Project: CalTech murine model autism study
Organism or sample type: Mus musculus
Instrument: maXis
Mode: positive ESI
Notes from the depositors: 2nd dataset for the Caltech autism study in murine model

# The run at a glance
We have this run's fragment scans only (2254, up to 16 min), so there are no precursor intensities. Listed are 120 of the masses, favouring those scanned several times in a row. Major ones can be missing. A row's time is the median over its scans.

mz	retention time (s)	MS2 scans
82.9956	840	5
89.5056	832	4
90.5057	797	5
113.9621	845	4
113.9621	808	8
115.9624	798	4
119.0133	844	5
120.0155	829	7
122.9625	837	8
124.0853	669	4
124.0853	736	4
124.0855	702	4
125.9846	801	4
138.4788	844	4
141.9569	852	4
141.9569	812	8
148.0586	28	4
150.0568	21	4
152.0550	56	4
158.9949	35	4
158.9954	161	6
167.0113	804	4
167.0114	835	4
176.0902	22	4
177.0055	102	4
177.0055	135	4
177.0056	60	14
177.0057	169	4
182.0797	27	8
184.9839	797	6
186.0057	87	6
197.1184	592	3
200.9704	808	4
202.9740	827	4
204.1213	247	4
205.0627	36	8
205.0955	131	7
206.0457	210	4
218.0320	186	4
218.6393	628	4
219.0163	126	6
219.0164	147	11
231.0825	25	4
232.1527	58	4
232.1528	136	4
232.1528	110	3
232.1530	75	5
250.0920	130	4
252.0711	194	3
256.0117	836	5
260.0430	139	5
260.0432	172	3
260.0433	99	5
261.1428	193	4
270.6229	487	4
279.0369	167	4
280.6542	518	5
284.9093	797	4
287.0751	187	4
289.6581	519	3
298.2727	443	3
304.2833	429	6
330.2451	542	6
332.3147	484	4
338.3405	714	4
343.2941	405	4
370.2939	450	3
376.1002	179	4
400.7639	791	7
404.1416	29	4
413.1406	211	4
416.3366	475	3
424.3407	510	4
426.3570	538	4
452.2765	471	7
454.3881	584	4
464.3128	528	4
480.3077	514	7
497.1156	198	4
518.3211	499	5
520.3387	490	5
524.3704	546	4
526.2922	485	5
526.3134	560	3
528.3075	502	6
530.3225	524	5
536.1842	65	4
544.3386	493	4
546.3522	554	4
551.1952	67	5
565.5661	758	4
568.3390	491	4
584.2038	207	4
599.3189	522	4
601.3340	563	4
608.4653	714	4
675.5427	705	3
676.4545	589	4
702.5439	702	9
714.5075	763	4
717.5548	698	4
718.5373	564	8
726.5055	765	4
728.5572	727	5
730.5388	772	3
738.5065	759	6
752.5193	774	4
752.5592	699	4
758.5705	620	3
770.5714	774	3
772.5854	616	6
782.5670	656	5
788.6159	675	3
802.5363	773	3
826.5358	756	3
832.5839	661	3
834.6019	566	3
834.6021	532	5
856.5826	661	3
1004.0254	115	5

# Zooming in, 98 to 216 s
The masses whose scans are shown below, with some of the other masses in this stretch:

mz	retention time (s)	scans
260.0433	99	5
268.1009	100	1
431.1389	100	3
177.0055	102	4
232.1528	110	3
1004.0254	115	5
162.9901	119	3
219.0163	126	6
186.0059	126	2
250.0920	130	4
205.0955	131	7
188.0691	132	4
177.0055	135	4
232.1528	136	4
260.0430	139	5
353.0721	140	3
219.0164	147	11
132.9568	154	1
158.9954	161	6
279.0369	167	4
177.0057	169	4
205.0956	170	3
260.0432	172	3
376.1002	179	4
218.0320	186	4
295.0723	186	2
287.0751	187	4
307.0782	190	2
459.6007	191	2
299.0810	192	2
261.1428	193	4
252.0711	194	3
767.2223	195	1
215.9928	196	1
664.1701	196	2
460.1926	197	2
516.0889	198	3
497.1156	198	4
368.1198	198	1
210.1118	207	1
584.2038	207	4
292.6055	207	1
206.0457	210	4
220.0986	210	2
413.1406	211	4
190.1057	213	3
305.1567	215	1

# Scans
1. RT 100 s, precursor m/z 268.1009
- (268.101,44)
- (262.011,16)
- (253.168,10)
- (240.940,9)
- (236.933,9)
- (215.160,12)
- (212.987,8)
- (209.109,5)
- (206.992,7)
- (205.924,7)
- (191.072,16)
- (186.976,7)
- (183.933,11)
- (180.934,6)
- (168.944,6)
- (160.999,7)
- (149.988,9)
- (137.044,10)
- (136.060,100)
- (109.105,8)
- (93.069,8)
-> Best ion formula, uncertain: C10H14N5O4+. Another ion of the same compound would help confirm this.

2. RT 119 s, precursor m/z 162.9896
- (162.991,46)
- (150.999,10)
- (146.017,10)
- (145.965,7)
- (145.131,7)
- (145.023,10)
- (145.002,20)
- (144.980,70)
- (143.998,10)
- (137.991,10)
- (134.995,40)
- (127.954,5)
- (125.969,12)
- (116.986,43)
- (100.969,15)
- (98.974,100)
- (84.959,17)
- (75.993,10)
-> Reads as inorganic or metal-containing ion.

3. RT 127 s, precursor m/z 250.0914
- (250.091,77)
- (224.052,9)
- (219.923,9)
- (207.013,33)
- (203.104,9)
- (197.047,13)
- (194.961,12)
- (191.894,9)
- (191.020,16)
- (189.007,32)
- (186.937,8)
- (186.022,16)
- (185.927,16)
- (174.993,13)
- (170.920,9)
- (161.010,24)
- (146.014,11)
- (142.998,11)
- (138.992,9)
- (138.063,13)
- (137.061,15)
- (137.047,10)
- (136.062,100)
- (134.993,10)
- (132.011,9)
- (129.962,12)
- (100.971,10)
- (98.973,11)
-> Best ion formula, uncertain: C10H12N5O3+. A better scan would help confirm this.

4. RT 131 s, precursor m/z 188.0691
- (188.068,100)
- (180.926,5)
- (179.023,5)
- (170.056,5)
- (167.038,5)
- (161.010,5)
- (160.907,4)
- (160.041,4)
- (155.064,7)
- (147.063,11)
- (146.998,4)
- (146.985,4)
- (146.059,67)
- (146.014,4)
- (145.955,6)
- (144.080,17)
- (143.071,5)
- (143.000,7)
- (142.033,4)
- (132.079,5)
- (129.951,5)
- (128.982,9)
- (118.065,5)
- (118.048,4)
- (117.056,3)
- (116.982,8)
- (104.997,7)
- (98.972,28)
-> Composition C11H10NO2+; not identified further.

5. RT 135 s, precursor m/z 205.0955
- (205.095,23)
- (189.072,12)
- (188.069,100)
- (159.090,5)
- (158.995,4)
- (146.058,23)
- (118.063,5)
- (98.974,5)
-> Neutral formula C11H12N2O2 ([M+H]+); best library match Tryptophan, SMILES NC(Cc1c[nH]c2ccccc12)C(=O)O. Alternative with the same formula: O=C(O)CNCc1c[nH]c2ccccc12.

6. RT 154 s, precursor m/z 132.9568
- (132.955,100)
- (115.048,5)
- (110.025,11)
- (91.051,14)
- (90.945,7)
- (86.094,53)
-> Neutral losses: C2H2O to 90.945.

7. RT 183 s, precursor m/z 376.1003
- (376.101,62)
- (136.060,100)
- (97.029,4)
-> C12H19N5O7P+; most likely C12H18N5O7P as [M+H]+. No structure assigned. Class: Purine nucleotides.
Possible structures for C12H18N5O7P [M+H]+ (probability):
CCOP(=O)(O)OCC1OC(n2cnc3c(N)ncnc32)C(O)C1O: 26%
other: 74%

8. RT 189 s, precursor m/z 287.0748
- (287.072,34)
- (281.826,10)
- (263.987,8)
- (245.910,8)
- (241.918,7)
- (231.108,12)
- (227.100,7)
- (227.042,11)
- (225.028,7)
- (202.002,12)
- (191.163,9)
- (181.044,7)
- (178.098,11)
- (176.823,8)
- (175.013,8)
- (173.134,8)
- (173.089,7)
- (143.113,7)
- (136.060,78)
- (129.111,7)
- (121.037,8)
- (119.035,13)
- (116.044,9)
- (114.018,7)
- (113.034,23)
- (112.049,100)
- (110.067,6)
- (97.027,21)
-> Unknown.

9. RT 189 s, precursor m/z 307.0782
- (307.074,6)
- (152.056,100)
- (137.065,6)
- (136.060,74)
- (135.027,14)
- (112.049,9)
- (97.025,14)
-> Not annotated.

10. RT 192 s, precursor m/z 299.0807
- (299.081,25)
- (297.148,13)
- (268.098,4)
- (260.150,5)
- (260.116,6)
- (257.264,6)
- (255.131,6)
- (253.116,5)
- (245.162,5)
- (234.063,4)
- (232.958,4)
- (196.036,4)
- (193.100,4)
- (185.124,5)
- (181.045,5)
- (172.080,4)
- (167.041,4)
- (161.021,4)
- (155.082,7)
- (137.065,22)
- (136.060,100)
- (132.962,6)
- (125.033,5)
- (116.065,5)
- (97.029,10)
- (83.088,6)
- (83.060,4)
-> Candidate ion formulas, none certain: C11H15N4O4S+, score 0.09.

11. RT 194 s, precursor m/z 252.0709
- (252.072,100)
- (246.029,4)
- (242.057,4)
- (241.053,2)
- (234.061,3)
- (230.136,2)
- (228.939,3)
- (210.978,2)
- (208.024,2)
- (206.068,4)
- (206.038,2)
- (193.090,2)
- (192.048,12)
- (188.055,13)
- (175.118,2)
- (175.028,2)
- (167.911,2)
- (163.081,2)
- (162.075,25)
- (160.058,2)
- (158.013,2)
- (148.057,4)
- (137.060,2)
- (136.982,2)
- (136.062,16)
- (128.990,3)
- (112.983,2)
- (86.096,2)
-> Neutral losses: C2H4O2 to 192.048, CH2O2 + H2O to 188.055.

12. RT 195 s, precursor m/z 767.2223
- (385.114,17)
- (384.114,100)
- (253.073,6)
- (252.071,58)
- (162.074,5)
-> [2M+H]+ of C14H17N5O8; best candidate, uncertain: S-N6-succinyladenosine, O=C(O)CC(Nc1ncnc2c1ncn2C1OC(CO)C(O)C1O)C(=O)O. Another ion of the same compound would help confirm this.

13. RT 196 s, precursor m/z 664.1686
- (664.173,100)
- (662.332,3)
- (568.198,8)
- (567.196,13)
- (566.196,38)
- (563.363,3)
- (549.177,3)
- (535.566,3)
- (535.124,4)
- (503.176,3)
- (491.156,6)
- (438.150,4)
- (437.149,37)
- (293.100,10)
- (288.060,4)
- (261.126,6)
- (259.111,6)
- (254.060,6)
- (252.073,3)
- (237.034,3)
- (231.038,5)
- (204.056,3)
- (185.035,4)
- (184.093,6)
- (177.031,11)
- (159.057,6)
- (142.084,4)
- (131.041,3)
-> Neutral losses: C5H7NO3 to 535.124.

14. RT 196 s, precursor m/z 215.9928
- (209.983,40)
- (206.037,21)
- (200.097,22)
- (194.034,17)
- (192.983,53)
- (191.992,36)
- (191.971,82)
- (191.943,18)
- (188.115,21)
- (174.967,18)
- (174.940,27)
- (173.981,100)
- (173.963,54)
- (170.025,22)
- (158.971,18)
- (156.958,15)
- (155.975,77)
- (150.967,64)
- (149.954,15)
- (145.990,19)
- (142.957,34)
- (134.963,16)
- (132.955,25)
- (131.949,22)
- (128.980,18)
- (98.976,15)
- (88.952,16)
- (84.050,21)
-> Reads as inorganic or metal-containing ion. A better scan would help confirm this.

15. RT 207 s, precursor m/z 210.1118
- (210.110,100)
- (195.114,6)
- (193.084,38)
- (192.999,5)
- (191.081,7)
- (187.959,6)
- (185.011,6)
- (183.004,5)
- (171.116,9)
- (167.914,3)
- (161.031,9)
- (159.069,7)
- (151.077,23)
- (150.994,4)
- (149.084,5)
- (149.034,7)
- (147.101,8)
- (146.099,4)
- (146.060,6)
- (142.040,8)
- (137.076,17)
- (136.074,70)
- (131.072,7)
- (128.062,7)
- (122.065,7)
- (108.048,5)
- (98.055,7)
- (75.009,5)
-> C11H16NO3+; most likely C11H15NO3 as [M+H]+. No structure assigned. Class: Carboxylic acids and derivatives.
Possible structures for C11H15NO3 [M+H]+ (probability):
Tyrosine ethyl ester, CCOC(=O)C(N)Cc1ccc(O)cc1: 33%
other: 67%

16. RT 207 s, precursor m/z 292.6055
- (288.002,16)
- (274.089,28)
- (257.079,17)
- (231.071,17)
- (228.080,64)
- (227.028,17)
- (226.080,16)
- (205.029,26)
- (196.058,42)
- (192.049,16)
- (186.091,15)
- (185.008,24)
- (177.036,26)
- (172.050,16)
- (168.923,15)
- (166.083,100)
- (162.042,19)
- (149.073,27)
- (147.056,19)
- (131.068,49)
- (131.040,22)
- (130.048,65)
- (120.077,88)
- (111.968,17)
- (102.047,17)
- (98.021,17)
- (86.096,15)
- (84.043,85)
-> No annotation.

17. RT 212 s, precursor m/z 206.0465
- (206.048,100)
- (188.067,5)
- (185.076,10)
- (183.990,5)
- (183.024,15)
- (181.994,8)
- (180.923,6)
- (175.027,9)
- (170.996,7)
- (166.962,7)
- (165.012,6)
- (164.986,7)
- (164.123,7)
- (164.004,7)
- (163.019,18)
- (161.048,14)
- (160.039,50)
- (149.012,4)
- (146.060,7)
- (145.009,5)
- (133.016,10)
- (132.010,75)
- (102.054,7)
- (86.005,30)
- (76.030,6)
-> C7H12NO4S+; most likely C7H11NO4S as [M+H]+. No structure assigned.

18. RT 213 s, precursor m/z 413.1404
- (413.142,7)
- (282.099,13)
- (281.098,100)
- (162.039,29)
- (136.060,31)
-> C15H20N6O8, [M+H]+: N6-Threonylcarbamoyladenosine or an isomer (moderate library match). CC(O)C(NC(=O)Nc1ncnc2c1ncn2C1OC(CO)C(O)C1O)C(=O)O

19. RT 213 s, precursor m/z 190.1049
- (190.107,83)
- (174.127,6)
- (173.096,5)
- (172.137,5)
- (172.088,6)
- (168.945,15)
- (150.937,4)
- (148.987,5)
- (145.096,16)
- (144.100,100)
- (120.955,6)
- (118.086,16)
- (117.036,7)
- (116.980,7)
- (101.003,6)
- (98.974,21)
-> Neutral losses: CH2O2 to 144.100.

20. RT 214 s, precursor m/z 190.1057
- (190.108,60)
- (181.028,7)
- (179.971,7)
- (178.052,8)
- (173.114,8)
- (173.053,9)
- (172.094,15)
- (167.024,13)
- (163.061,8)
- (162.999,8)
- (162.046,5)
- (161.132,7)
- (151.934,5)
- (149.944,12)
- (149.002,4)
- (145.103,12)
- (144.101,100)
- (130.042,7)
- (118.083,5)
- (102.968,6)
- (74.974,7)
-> Candidate ion formulas, none certain: C8H16NO4+, score 0.57. Top candidate: [M+H]+ of C8H15NO4. Neutral losses: H2O to 172.094, CH2O2 to 144.101.

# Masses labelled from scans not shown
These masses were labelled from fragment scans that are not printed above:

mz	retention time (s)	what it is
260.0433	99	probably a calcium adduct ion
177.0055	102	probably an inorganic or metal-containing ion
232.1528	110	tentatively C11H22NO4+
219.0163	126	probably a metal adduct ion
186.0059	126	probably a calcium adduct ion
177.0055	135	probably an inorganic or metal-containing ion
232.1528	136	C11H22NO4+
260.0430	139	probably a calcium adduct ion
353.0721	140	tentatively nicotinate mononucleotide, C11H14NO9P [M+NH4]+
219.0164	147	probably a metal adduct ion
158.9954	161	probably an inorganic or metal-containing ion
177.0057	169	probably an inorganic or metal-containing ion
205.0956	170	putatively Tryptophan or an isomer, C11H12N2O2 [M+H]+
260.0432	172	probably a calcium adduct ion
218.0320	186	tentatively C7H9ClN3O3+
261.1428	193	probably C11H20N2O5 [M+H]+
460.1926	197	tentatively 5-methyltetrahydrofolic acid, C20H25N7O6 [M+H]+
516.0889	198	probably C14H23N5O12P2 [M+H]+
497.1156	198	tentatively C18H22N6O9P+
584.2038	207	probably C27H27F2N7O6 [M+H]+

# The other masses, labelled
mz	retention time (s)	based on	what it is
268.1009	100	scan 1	tentatively C10H14N5O4+
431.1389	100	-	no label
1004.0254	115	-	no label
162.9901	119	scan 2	probably an inorganic or metal-containing ion
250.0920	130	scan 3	tentatively C10H12N5O3+
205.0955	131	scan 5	putatively Tryptophan or an isomer, C11H12N2O2 [M+H]+
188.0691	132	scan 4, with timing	probably [M+H-NH3]+ of the molecule that gives 205.0955 (putatively Tryptophan or an isomer)
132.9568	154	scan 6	no label
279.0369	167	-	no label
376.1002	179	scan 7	probably C12H18N5O7P [M+H]+
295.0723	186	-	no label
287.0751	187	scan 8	no label
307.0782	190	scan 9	no label
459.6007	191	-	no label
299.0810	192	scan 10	no label
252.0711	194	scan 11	no label
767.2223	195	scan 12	tentatively S-N6-succinyladenosine, C14H17N5O8 [2M+H]+
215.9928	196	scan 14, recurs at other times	probably an inorganic or metal-containing ion (perhaps background, or a peak's tail)
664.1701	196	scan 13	no label
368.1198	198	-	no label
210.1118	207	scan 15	probably C11H15NO3 [M+H]+
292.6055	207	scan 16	no label
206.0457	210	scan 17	probably C7H11NO4S [M+H]+
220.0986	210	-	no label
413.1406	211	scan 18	tentatively N6-Threonylcarbamoyladenosine or an isomer, C15H20N6O8 [M+H]+
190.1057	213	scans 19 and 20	no label
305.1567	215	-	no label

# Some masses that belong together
- At 131 s, 2 masses probably come from one molecule, putatively Tryptophan or an isomer (C11H12N2O2): 205.0955 [M+H]+ and 188.0691 [M+H-NH3]+.